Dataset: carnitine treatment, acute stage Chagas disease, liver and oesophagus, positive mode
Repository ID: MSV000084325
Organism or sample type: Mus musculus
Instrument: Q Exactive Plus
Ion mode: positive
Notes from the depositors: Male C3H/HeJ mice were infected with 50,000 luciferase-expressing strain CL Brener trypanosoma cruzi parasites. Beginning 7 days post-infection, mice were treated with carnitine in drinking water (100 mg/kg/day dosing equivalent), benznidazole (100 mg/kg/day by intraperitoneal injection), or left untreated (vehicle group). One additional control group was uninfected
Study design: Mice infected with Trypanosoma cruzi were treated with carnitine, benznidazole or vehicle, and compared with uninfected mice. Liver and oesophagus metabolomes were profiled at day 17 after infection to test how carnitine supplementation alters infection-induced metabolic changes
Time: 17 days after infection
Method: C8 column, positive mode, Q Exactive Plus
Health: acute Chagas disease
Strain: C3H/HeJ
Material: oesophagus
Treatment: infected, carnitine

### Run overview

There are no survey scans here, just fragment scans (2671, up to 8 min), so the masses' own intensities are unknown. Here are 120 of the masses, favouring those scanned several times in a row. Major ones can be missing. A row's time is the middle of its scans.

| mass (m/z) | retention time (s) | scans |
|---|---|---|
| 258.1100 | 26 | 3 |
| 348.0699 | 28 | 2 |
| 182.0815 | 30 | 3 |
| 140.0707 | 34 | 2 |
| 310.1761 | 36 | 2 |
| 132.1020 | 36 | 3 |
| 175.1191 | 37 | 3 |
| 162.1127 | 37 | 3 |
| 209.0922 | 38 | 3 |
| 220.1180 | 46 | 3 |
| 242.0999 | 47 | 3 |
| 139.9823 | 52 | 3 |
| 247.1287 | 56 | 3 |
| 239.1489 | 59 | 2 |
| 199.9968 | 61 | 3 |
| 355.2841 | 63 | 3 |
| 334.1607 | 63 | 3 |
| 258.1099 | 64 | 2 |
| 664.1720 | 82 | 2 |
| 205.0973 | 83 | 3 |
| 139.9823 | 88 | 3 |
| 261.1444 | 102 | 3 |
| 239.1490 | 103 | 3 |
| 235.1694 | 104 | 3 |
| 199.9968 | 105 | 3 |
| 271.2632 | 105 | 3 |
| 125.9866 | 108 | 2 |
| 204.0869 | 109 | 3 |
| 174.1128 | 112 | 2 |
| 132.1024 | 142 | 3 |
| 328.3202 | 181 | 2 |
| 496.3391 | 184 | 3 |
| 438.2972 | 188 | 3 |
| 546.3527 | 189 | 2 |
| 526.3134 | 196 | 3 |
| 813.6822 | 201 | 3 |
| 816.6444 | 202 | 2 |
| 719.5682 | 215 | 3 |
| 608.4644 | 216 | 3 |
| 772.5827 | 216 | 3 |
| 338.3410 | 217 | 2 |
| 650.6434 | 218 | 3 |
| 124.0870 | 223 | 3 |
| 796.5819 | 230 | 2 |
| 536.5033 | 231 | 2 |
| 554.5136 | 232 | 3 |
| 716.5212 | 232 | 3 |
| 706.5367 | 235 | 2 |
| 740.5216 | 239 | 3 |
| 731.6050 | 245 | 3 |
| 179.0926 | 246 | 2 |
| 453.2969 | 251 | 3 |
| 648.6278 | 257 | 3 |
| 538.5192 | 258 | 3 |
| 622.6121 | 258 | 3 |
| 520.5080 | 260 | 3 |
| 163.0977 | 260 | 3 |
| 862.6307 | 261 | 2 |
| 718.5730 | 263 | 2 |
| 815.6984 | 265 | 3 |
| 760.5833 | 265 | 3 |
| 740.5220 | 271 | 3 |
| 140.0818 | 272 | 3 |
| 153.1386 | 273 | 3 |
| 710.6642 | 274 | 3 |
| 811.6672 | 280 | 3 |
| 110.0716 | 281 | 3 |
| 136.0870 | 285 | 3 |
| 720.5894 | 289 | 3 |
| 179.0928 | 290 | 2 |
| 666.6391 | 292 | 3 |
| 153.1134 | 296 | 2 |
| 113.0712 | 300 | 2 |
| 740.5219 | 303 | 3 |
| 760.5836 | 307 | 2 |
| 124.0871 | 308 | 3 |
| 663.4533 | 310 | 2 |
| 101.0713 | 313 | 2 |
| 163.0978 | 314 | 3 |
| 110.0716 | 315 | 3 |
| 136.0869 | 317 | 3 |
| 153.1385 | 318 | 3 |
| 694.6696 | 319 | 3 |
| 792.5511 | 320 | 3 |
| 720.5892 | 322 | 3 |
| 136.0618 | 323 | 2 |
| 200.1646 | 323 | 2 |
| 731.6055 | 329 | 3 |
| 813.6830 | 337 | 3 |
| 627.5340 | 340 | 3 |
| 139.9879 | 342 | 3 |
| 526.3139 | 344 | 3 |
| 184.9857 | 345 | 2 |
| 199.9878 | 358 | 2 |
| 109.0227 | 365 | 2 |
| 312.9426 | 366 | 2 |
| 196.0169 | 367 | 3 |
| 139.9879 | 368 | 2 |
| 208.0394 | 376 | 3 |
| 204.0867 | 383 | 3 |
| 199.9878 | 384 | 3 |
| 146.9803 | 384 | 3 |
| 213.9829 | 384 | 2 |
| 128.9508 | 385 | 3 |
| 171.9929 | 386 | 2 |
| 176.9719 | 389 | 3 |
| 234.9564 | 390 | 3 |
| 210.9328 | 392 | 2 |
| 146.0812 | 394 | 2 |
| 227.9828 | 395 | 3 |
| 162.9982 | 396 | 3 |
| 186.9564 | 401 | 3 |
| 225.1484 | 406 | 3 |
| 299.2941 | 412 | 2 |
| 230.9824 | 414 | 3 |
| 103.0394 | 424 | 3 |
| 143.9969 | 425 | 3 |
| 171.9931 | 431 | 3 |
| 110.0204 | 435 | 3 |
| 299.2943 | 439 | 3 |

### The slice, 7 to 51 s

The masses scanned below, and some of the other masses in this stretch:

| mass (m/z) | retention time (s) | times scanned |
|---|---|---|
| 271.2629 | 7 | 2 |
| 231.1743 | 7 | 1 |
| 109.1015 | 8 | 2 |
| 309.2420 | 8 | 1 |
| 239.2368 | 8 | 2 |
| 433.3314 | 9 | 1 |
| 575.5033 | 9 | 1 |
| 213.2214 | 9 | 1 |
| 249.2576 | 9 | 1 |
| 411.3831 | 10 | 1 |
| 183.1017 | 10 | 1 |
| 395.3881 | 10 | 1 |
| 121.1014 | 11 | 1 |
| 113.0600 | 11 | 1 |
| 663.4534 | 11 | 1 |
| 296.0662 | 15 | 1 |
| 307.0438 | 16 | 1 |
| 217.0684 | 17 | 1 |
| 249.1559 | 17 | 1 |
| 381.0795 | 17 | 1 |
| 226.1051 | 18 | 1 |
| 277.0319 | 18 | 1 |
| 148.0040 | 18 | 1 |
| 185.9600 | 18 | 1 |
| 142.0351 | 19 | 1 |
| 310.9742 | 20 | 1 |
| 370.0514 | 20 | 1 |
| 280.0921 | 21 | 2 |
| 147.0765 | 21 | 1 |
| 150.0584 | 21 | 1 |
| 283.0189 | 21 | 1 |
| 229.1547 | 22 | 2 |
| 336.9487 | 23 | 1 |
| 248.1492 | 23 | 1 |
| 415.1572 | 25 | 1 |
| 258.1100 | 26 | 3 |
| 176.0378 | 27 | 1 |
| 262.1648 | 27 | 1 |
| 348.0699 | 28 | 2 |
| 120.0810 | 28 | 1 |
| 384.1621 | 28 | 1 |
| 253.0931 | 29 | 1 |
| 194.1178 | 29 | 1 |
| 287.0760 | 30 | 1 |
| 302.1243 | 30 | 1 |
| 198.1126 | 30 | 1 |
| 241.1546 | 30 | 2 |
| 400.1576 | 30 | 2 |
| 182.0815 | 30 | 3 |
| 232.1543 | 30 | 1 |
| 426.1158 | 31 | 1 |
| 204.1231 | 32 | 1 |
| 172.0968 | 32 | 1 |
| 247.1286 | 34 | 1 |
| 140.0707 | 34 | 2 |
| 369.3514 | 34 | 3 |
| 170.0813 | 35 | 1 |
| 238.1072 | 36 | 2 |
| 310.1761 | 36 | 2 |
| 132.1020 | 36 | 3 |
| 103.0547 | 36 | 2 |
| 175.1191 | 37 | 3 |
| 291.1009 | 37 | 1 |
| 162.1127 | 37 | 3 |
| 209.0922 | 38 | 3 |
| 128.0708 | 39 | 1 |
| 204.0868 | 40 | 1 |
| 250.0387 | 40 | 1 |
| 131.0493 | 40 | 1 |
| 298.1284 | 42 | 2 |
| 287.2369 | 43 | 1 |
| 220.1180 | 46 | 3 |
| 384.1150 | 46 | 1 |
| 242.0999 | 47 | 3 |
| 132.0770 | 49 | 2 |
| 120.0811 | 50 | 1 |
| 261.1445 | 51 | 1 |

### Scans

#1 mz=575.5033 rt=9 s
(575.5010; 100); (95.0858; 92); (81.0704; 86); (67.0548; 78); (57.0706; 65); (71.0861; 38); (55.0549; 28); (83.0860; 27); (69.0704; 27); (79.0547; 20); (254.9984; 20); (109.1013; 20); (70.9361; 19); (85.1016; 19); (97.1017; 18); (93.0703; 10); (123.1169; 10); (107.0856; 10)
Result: Likely formula C37H68O5 ([M+H-H2O]+, ion C37H67O4+). (p = 0.92).
Peak formulas, by exact mass: 575.5010 precursor; 123.1169 C9H15+; 109.1013 C8H13+; 107.0856 C8H11+; 97.1017 C7H13+; 95.0858 C7H11+; 93.0703 C7H9+; 85.1016 C6H13+; 83.0860 C6H11+; 81.0704 C6H9+; 79.0547 C6H7+; 71.0861 C5H11+; 69.0704 C5H9+; 67.0548 C5H7+; 57.0706 C4H9+; 55.0549 C4H7+

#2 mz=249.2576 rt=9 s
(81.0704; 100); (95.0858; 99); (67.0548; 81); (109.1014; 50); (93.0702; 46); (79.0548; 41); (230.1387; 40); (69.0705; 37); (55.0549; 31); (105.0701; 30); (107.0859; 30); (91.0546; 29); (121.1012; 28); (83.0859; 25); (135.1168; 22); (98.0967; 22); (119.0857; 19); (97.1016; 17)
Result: Composition C18H33+; not identified further. (p = 1.00).
Peak formulas, by exact mass: 135.1168 C10H15+; 121.1012 C9H13+; 109.1014 C8H13+; 107.0859 C8H11+; 97.1016 C7H13+; 95.0858 C7H11+; 93.0702 C7H9+; 83.0859 C6H11+; 81.0704 C6H9+; 79.0548 C6H7+; 69.0705 C5H9+; 67.0548 C5H7+; 55.0549 C4H7+

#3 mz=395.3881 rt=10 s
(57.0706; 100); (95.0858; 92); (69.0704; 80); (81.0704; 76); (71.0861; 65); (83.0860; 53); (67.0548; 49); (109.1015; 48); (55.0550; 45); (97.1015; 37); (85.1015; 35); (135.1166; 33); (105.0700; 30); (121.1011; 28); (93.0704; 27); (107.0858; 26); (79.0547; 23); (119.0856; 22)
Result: Composition C26H51O2+; not identified further. (p = 0.98).
Peak formulas, by exact mass: 135.1166 C10H15+; 121.1011 C9H13+; 119.0856 C9H11+; 109.1015 C8H13+; 107.0858 C8H11+; 105.0700 C8H9+; 97.1015 C7H13+; 95.0858 C7H11+; 93.0704 C7H9+; 85.1015 C6H13+; 83.0860 C6H11+; 81.0704 C6H9+; 79.0547 C6H7+; 71.0861 C5H11+; 69.0704 C5H9+; 67.0548 C5H7+; 57.0706 C4H9+; 55.0550 C4H7+

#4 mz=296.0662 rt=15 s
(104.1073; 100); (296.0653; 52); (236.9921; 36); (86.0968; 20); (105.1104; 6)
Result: Glycero-3-phosphocholine, C[N+](C)(C)CCOP(=O)([O-])OCC(O)CO; C8H20NO6P, [M+K]+. No standard was run. (p = 0.95). Class: Glycerophospholipids.
Chance of each structure for C8H20NO6P [M+K]+: 95% Glycero-3-phosphocholine, C[N+](C)(C)CCOP(=O)([O-])OCC(O)CO; 5% something else
Peak formulas, by exact mass: 296.0653 precursor; 236.9921 C5H11KO6P+ (loss of C3H9N); 104.1073 C5H14NO+ choline; 86.0968 C5H12N+

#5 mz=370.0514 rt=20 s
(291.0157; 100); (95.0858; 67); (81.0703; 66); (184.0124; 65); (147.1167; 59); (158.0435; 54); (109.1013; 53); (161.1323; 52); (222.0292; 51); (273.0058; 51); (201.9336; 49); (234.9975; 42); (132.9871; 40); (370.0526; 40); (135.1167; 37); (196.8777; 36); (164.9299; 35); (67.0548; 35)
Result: Composition C10H14N5NaO7P+; not identified further. This ion alone may not settle the call. (p = 0.95).
Peak formulas, by exact mass: 370.0526 precursor; 222.0292 C8H10NNaO3P+; 95.0858 C7H11+; 81.0703 C6H9+; 67.0548 C5H7+

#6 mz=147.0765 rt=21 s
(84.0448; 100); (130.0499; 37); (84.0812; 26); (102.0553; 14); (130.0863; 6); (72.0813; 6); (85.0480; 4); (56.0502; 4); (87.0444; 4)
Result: [M+H]+, C5H10N2O3, NC(=O)CCC(N)C(=O)O, Glutamine [level 2]. (Organic acids and derivatives > Carboxylic acids and derivatives).
Peak formulas, by exact mass: 130.0499 C5H8NO3+ (loss of NH3); 102.0553 C4H8NO2+ (loss of CH3NO); 84.0448 C4H6NO+ (loss of CH5NO2); 56.0502 C3H6N+ (loss of C2H5NO3)

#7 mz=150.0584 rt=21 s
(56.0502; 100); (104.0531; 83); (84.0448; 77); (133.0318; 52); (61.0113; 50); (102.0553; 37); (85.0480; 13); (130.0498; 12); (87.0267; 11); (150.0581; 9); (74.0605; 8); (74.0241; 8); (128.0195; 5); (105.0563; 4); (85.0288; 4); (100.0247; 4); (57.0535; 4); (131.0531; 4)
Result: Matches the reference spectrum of Methionine. Formula C5H11NO2S, ion [M+H]+, structure CSCCC(N)C(=O)O.
Peak formulas, by exact mass: 150.0581 precursor; 133.0318 C5H9O2S+ (loss of NH3); 104.0531 C4H10NS+ (loss of CH2O2); 102.0553 C4H8NO2+ (loss of CH4S); 87.0267 C4H7S+ (loss of CH5NO2); 85.0288 C4H5O2+; 84.0448 C4H6NO+; 74.0605 C3H8NO+ (loss of C2H4OS); 74.0241 C2H4NO2+ (loss of C3H8S); 61.0113 C2H5S+ (loss of C3H7NO2); 56.0502 C3H6N+ (loss of C2H6O2S)

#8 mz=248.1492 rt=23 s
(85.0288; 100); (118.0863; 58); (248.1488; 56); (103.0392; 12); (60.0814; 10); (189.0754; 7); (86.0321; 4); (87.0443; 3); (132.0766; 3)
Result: Lipid: CAR 4:0;O (C11H21NO5, [M+H]+).
Peak formulas, by exact mass: 248.1488 precursor; 189.0754 C8H13O5+ (loss of C3H9N); 118.0863 C5H12NO2+; 103.0392 C4H7O3+; 85.0288 C4H5O2+; 60.0814 C3H10N+

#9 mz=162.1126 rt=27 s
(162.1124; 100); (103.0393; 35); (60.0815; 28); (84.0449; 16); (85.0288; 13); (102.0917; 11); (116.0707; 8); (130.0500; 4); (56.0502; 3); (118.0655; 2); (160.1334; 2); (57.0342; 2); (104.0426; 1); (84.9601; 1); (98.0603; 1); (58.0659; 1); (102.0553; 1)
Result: Composition C7H16NO3+; not identified further. (p = 1.00). Class: Organonitrogen compounds.
Peak formulas, by exact mass: 162.1124 precursor; 116.0707 C5H10NO2+ (loss of C2H6O); 103.0393 C4H7O3+ (loss of C3H9N); 102.0917 C5H12NO+ (loss of C2H4O2); 85.0288 C4H5O2+; 84.0449 C4H6NO+; 60.0815 C3H10N+; 57.0342 C3H5O+; 56.0502 C3H6N+

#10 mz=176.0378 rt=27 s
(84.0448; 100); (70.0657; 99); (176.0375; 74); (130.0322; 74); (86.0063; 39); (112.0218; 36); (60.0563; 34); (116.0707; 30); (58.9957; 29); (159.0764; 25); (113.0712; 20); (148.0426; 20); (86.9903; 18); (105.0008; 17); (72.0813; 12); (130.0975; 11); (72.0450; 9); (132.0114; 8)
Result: Composition C6H10NO3S+; not identified further. (p = 0.99). Class: Carboxylic acids and derivatives.
Peak formulas, by exact mass: 176.0375 precursor; 148.0426 C5H10NO2S+ (loss of CO); 132.0114 C4H6NO2S+ (loss of C2H4O); 130.0322 C5H8NOS+ (loss of CH2O2); 116.0707 C5H10NO2+ (loss of COS); 112.0218 C5H6NS+ (loss of CH2O2 + H2O); 105.0008 C3H5O2S+ (loss of C3H5NO); 86.9903 C3H3OS+ (loss of C3H7NO2); 86.0063 C3H4NS+ (loss of C3H6O3); 84.0448 C4H6NO+ (loss of C2H4O2S); 72.0813 C4H10N+; 72.0450 C3H6NO+; 70.0657 C4H8N+; 58.9957 C2H3S+

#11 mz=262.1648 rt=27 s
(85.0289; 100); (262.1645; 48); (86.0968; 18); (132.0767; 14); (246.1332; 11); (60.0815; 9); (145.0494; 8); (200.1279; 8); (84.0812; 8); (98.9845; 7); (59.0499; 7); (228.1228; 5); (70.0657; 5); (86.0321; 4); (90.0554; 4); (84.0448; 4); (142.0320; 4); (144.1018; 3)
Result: Fragments are those of a acylcarnitine. Mass fits CAR 5:0;O, C12H23NO5, as [M+H]+.
Peak formulas, by exact mass: 262.1645 precursor; 246.1332 C11H20NO5+ (loss of CH4); 228.1228 C11H18NO4+; 200.1279 C10H18NO3+ (loss of C2H6O2); 145.0494 C6H9O4+; 90.0554 C3H8NO2+; 86.0968 C5H12N+; 85.0289 C4H5O2+; 84.0812 C5H10N+; 70.0657 C4H8N+; 60.0815 C3H10N+; 59.0499 C3H7O+

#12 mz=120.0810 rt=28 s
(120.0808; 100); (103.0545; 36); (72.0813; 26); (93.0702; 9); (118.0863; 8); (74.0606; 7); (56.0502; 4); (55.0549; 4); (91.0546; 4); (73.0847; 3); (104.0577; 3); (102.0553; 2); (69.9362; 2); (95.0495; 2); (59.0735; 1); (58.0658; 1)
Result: Composition C8H10N+; not identified further. (p = 0.96).
Peak formulas, by exact mass: 120.0808 precursor; 103.0545 C8H7+ (loss of NH3); 93.0702 C7H9+ (loss of HCN); 91.0546 C7H7+ (loss of CH3N); 56.0502 C3H6N+ (loss of C5H4); 55.0549 C4H7+ (loss of C4H3N)

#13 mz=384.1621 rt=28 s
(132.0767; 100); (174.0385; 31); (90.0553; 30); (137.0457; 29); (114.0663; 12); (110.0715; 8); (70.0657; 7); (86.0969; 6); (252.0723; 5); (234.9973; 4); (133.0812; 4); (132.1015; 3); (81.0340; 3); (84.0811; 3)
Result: Low-mass fragments fit 114.0663 C4H8N3O+, 110.0715 C5H8N3+, 90.0553 C3H8NO2+, 86.0969 C5H12N+, 70.0657 C4H8N+. No formula scored well. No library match.

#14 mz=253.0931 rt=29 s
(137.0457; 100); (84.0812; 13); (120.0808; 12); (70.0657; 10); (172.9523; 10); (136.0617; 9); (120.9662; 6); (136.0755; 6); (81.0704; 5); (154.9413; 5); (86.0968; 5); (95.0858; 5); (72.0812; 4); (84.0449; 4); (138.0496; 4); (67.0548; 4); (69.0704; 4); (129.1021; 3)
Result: [M+H]+ of C10H12N4O4; probably Deoxyinosine, O=c1[nH]cnc2c1ncn2C1CC(O)C(CO)O1 or a near isomer. This scan alone may not settle the call. (p = 0.77).
Chance of each structure for C10H12N4O4 [M+H]+: 43% Deoxyinosine, O=c1[nH]cnc2c1ncn2C1CC(O)C(CO)O1; 57% something else
Peak formulas, by exact mass: 137.0457 C5H5N4O+; 136.0755 C8H10NO+; 136.0617 C4H10NO4+; 120.0808 C8H10N+; 95.0858 C7H11+; 84.0812 C5H10N+; 84.0449 C4H6NO+; 81.0704 C6H9+; 72.0812 C4H10N+; 70.0657 C4H8N+

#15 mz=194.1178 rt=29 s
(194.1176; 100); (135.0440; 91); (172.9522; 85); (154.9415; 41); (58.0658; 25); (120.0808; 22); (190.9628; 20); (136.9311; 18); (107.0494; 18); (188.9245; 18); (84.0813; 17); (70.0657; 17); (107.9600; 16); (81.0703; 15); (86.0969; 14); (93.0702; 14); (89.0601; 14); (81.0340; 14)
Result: Likely formula C11H15NO2 ([M+H]+, ion C11H16NO2+). (p = 0.78).
Peak formulas, by exact mass: 194.1176 precursor; 135.0440 C8H7O2+ (loss of C3H9N); 120.0808 C8H10N+ (loss of C3H6O2); 107.0494 C7H7O+ (loss of C4H9NO); 93.0702 C7H9+; 86.0969 C5H12N+; 84.0813 C5H10N+; 81.0703 C6H9+; 81.0340 C5H5O+; 70.0657 C4H8N+; 58.0658 C3H8N+

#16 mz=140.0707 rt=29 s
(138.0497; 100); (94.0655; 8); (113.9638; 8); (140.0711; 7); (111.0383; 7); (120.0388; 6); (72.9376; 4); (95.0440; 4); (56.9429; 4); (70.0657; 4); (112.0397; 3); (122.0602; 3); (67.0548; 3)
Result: Ion formula probably C7H10NO2+. This scan alone may not settle the call. Some main peaks are unassigned, so the spectrum may be mixed.

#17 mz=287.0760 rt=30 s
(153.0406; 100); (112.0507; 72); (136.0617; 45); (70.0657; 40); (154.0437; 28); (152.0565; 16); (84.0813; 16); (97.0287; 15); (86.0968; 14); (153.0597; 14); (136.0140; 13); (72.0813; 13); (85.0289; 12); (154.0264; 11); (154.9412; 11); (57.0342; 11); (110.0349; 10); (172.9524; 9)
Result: Low-mass fragments fit 112.0507 C4H6N3O+, 110.0349 C4H4N3O+, 97.0287 C5H5O2+, 86.0968 C5H12N+, 85.0289 C4H5O2+, 84.0813 C5H10N+, 72.0813 C4H10N+, 70.0657 C4H8N+, 57.0342 C3H5O+. No formula scored well. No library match.

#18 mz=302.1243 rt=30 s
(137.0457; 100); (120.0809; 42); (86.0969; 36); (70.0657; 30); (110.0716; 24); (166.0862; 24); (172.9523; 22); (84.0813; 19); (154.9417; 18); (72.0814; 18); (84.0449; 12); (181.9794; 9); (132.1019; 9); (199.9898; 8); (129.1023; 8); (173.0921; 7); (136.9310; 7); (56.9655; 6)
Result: Low-mass fragments fit 173.0921 C7H13N2O3+, 120.0809 C8H10N+, 86.0969 C5H12N+, 84.0813 C5H10N+, 84.0449 C4H6NO+, 72.0814 C4H10N+, 70.0657 C4H8N+. Ranked ion formulas (unconfirmed): C14H16N5O3+ 0.48; C14H24NO2S2+ 0.25. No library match.

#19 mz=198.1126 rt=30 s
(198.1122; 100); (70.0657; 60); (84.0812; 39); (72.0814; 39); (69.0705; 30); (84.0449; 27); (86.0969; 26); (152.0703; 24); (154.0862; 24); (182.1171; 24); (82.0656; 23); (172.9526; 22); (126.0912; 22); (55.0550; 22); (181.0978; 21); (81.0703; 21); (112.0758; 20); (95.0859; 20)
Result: Ion formula probably C10H16NO3+. (p = 0.71).
Peak formulas, by exact mass: 198.1122 precursor; 154.0862 C8H12NO2+ (loss of C2H4O); 152.0703 C8H10NO2+ (loss of C2H6O); 126.0912 C7H12NO+ (loss of C3H4O2); 112.0758 C6H10NO+ (loss of C4H6O2); 95.0859 C7H11+; 86.0969 C5H12N+; 84.0812 C5H10N+; 84.0449 C4H6NO+; 82.0656 C5H8N+; 81.0703 C6H9+; 72.0814 C4H10N+; 70.0657 C4H8N+; 69.0705 C5H9+; 55.0550 C4H7+

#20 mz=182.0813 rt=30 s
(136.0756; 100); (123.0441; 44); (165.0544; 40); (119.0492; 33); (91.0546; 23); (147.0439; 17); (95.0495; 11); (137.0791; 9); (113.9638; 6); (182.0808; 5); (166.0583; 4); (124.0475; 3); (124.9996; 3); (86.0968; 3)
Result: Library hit: Tyrosine; C9H11NO3; [M+H]+; c1(O)ccc(CC(N)C(=O)O)cc1.
Peak formulas, by exact mass: 182.0808 precursor; 165.0544 C9H9O3+ (loss of NH3); 147.0439 C9H7O2+ (loss of H2O + NH3); 136.0756 C8H10NO+ (loss of CH2O2); 123.0441 C7H7O2+ (loss of C2H5NO); 119.0492 C8H7O+ (loss of CH5NO2); 95.0495 C6H7O+ (loss of C3H5NO2); 91.0546 C7H7+ (loss of C2H5NO3)

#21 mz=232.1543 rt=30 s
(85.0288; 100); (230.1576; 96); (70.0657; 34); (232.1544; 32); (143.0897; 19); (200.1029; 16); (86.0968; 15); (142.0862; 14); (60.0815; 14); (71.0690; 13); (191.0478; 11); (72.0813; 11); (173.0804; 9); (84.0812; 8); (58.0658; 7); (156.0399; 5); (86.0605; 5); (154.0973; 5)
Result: Level 3: CAR 4:0 | C11H21NO4 | [M+H]+.
Peak formulas, by exact mass: 232.1544 precursor; 173.0804 C8H13O4+ (loss of C3H9N); 142.0862 C7H12NO2+ (loss of C4H10O2); 86.0968 C5H12N+; 86.0605 C4H8NO+; 85.0288 C4H5O2+; 84.0812 C5H10N+; 72.0813 C4H10N+; 70.0657 C4H8N+; 60.0815 C3H10N+; 58.0658 C3H8N+

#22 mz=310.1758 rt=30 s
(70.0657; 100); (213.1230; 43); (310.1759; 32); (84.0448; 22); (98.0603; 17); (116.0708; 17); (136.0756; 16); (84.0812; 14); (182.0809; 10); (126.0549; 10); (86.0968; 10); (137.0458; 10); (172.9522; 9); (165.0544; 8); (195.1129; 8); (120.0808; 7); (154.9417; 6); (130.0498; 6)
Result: [M+H]+ of C15H23N3O4; a weak lead is Pro-Pro-Pro, O=C(O)C1CCCN1C(=O)C1CCCN1C(=O)C1CCCN1 or something close to it. (p = 0.69). Class: Polypeptides.
Peak formulas, by exact mass: 310.1759 precursor; 213.1230 C10H17N2O3+ (loss of C5H7NO); 195.1129 C10H15N2O2+; 182.0809 C9H12NO3+; 165.0544 C9H9O3+; 136.0756 C8H10NO+; 130.0498 C5H8NO3+; 126.0549 C6H8NO2+; 120.0808 C8H10N+; 116.0708 C5H10NO2+; 98.0603 C5H8NO+; 86.0968 C5H12N+; 84.0812 C5H10N+; 84.0448 C4H6NO+; 70.0657 C4H8N+

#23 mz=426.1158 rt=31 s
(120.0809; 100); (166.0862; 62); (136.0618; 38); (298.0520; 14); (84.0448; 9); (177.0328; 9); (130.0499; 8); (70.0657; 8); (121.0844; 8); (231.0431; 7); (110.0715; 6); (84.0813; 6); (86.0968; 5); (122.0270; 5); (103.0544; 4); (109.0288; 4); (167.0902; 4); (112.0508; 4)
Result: Low-mass fragments fit 130.0499 C5H8NO3+, 120.0809 C8H10N+, 110.0715 C5H8N3+, 86.0968 C5H12N+, 84.0813 C5H10N+, 84.0448 C4H6NO+, 70.0657 C4H8N+. No formula scored well. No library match.

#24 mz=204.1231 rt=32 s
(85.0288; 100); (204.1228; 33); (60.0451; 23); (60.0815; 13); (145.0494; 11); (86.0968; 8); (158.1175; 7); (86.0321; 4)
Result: Tentative: Acetylcarnitine (C9H18NO4, [M]+), CC(=O)OC(CC(=O)O)C[N+](C)(C)C, or a close isomer. In shorthand, CAR 2:0. Compound class: Lipids and lipid-like molecules > Fatty Acyls.
Peak formulas, by exact mass: 204.1228 precursor; 145.0494 C6H9O4+ (loss of C3H9N); 85.0288 C4H5O2+; 60.0815 C3H10N+

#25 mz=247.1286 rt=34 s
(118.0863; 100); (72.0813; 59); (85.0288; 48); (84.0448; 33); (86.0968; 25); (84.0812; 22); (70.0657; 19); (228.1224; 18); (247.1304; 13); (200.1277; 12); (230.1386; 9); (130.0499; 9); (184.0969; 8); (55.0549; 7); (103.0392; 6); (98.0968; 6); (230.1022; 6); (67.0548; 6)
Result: Likely formula C10H18N2O5 ([M+H]+, ion C10H19N2O5+). (p = 0.91). Class: Carboxylic acids and derivatives.
Chance of each structure for C10H18N2O5 [M+H]+: 36% gamma-glutamylvaline, CC(C)C(NC(=O)CCC(N)C(=O)O)C(=O)O; 5% H-glu-val-oh, CC(C)C(NC(=O)C(N)CCC(=O)O)C(=O)O; 5% 2-amino-5-[[(1S)-1-carboxybutyl]amino]-5-oxopentanoic acid, CCCC(NC(=O)CCC(N)C(=O)O)C(=O)O; 54% something else
Peak formulas, by exact mass: 247.1304 precursor; 230.1022 C10H16NO5+ (loss of NH3); 184.0969 C9H14NO3+ (loss of CH5NO2); 130.0499 C5H8NO3+; 118.0863 C5H12NO2+; 103.0392 C4H7O3+; 98.0968 C6H12N+; 86.0968 C5H12N+; 85.0288 C4H5O2+; 84.0812 C5H10N+; 84.0448 C4H6NO+; 72.0813 C4H10N+; 70.0657 C4H8N+; 67.0548 C5H7+; 55.0549 C4H7+

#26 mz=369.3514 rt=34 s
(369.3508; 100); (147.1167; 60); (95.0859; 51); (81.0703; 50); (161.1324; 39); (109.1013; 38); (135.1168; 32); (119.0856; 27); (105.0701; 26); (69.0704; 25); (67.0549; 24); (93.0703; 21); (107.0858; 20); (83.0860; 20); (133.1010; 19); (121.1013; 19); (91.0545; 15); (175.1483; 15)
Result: The ion is best explained as C27H45+.
Peak formulas, by exact mass: 369.3508 precursor; 175.1483 C13H19+; 161.1324 C12H17+; 147.1167 C11H15+; 135.1168 C10H15+; 133.1010 C10H13+; 121.1013 C9H13+; 119.0856 C9H11+; 109.1013 C8H13+; 107.0858 C8H11+; 105.0701 C8H9+; 95.0859 C7H11+; 93.0703 C7H9+; 91.0545 C7H7+; 83.0860 C6H11+; 81.0703 C6H9+; 69.0704 C5H9+; 67.0549 C5H7+

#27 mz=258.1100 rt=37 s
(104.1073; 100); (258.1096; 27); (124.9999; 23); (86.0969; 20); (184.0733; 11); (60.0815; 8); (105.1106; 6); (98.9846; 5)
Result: C8H20NO6P, seen as [M+H]+. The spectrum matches Glycero-3-phosphocholine, C[N+](C)(C)CCOP(=O)([O-])OCC(O)CO (MSI level 2).
Peak formulas, by exact mass: 258.1096 precursor; 184.0733 C5H15NO4P+ (loss of C3H6O2); 124.9999 C2H6O4P+; 104.1073 C5H14NO+; 98.9846 H4O4P+; 86.0969 C5H12N+; 60.0815 C3H10N+

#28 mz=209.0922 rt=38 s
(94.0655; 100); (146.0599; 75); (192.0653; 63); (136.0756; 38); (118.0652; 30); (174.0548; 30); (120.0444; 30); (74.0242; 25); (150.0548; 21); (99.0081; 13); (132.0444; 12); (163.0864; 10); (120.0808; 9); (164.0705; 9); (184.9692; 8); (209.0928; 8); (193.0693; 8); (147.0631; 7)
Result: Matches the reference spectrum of Kynurenine. Formula C10H12N2O3, ion [M+H]+, structure Nc1ccccc1C(=O)CC(N)C(=O)O. Compound class: Organic oxygen compounds > Organooxygen compounds.
Peak formulas, by exact mass: 209.0928 precursor; 192.0653 C10H10NO3+ (loss of NH3); 174.0548 C10H8NO2+ (loss of H2O + NH3); 164.0705 C9H10NO2+ (loss of CH3NO); 163.0864 C9H11N2O+ (loss of CH2O2); 150.0548 C8H8NO2+ (loss of C2H5NO); 146.0599 C9H8NO+ (loss of CH5NO2); 136.0756 C8H10NO+ (loss of C2H3NO2); 132.0444 C8H6NO+ (loss of C2H7NO2); 120.0444 C7H6NO+ (loss of C3H7NO2); 118.0652 C8H8N+ (loss of C2H5NO3); 99.0081 C4H3O3+; 94.0655 C6H8N+; 74.0242 C2H4NO2+

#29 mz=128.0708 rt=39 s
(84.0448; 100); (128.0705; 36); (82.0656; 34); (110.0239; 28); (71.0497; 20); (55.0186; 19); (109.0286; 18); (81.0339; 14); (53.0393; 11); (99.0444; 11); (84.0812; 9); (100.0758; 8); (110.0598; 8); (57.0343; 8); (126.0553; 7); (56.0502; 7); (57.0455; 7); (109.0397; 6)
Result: Composition C6H10NO2+; not identified further. (p = 1.00).
Peak formulas, by exact mass: 128.0705 precursor; 110.0598 C6H8NO+ (loss of H2O); 100.0758 C5H10NO+ (loss of CO); 99.0444 C5H7O2+ (loss of CH3N); 84.0812 C5H10N+ (loss of CO2); 84.0448 C4H6NO+ (loss of C2H4O); 82.0656 C5H8N+ (loss of CH2O2); 81.0339 C5H5O+ (loss of CH5NO); 71.0497 C4H7O+ (loss of C2H3NO); 57.0343 C3H5O+ (loss of C3H5NO); 56.0502 C3H6N+ (loss of C3H4O2); 55.0186 C3H3O+ (loss of C3H7NO); 53.0393 C4H5+ (loss of C2H5NO2)

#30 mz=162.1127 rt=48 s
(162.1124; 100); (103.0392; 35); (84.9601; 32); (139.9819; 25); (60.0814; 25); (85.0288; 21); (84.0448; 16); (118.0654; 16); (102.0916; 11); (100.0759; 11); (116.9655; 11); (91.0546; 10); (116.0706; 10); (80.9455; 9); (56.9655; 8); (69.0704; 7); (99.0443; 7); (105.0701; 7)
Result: Ion formula probably C7H16NO3+. (p = 0.89).
Peak formulas, by exact mass: 162.1124 precursor; 116.0706 C5H10NO2+ (loss of C2H6O); 103.0392 C4H7O3+ (loss of C3H9N); 102.0916 C5H12NO+ (loss of C2H4O2); 100.0759 C5H10NO+ (loss of C2H6O2); 99.0443 C5H7O2+; 91.0546 C7H7+; 85.0288 C4H5O2+; 84.0448 C4H6NO+; 69.0704 C5H9+ (loss of C2H7NO3); 60.0814 C3H10N+

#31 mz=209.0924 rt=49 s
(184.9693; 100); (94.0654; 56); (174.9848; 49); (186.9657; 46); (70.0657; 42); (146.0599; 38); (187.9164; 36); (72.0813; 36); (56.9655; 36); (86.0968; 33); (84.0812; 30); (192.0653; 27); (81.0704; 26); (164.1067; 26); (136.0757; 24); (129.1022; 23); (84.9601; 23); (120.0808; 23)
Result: Ion formula probably C10H13N2O3+. (p = 0.71).
Peak formulas, by exact mass: 192.0653 C10H10NO3+ (loss of NH3); 146.0599 C9H8NO+ (loss of CH5NO2); 136.0757 C8H10NO+ (loss of C2H3NO2); 120.0808 C8H10N+ (loss of C2H3NO3); 94.0654 C6H8N+; 84.0812 C5H10N+; 81.0704 C6H9+; 72.0813 C4H10N+; 70.0657 C4H8N+

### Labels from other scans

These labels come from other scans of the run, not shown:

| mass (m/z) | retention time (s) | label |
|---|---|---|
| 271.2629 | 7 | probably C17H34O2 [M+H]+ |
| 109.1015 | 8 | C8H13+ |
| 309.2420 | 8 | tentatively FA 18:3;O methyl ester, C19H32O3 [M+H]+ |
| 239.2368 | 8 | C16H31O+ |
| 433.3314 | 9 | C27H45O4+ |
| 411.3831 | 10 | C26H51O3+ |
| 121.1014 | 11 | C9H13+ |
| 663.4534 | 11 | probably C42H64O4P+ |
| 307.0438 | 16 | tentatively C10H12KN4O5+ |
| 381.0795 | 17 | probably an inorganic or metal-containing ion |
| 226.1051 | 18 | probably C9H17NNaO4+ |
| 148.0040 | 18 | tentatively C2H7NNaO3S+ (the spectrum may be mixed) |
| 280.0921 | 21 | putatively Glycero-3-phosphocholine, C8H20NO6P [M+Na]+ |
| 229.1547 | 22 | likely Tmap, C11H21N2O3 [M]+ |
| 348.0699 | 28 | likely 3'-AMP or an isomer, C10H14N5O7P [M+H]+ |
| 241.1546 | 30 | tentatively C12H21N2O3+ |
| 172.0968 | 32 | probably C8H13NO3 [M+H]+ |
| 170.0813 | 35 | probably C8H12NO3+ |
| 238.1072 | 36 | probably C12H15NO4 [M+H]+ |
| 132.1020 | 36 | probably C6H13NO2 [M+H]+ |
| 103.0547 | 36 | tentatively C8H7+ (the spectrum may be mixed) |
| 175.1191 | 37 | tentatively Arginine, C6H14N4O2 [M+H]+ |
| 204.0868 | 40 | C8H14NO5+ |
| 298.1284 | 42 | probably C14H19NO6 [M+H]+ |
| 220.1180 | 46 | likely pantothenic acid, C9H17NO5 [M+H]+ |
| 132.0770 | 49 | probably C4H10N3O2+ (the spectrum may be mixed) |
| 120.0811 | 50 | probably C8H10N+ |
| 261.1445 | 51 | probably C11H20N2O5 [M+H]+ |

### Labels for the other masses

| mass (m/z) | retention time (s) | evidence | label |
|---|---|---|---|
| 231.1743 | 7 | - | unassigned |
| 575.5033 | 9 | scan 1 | probably C37H68O5 [M+H-H2O]+ |
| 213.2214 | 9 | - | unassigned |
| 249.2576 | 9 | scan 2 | C18H33+ |
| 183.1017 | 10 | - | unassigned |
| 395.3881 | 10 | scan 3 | C26H51O2+ |
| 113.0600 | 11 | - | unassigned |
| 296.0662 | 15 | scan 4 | Glycero-3-phosphocholine, C8H20NO6P [M+K]+ |
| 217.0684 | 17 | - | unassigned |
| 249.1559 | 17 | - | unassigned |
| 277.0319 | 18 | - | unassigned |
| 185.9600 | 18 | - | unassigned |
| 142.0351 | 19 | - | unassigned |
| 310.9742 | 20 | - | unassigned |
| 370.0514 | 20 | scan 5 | probably C10H14N5NaO7P+ |
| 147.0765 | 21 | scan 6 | putatively Glutamine, C5H10N2O3 [M+H]+ |
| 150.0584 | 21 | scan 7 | putatively Methionine, C5H11NO2S [M+H]+ |
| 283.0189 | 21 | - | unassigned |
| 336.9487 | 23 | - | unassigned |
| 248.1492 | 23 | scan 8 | CAR 4:0;O, C11H21NO5 [M+H]+ |
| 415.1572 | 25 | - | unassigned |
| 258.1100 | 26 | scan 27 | putatively Glycero-3-phosphocholine, C8H20NO6P [M+H]+ |
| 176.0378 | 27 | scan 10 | C6H10NO3S+ |
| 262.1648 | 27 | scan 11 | CAR 5:0;O, C12H23NO5 [M+H]+ |
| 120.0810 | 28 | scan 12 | C8H10N+ |
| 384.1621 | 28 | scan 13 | unassigned |
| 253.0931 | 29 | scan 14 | likely Deoxyinosine or an isomer, C10H12N4O4 [M+H]+ |
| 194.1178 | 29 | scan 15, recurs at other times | probably C11H15NO2 [M+H]+ (perhaps background, or a peak's tail) |
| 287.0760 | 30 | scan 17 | unassigned |
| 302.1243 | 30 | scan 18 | unassigned |
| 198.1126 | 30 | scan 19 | tentatively C10H16NO3+ |
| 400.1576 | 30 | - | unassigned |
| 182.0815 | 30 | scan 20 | putatively Tyrosine, C9H11NO3 [M+H]+ |
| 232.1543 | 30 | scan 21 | CAR 4:0, C11H21NO4 [M+H]+ |
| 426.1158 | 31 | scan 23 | unassigned |
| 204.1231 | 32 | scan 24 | tentatively Acetylcarnitine or an isomer, C9H18NO4 [M]+ |
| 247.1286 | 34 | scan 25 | probably C10H18N2O5 [M+H]+ |
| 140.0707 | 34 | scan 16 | tentatively C7H10NO2+ (the spectrum may be mixed) |
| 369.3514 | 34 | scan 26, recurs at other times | C27H45+ (perhaps background, or a peak's tail) |
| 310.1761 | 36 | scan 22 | tentatively Pro-Pro-Pro or an isomer, C15H23N3O4 [M+H]+ |
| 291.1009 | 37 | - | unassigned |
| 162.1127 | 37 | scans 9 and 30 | C7H16NO3+ |
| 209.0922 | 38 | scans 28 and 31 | putatively Kynurenine, C10H12N2O3 [M+H]+ |
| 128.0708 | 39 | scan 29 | C6H10NO2+ |
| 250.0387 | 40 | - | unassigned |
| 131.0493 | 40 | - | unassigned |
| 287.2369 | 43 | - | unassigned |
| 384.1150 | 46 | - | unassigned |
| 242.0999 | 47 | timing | probably [M+Na]+ of the molecule that gives 220.1180 (likely pantothenic acid) |

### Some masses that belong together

- At 46 s, 2 masses probably come from one molecule, likely pantothenic acid (C9H17NO5): 220.1180 [M+H]+ and 242.0999 [M+Na]+.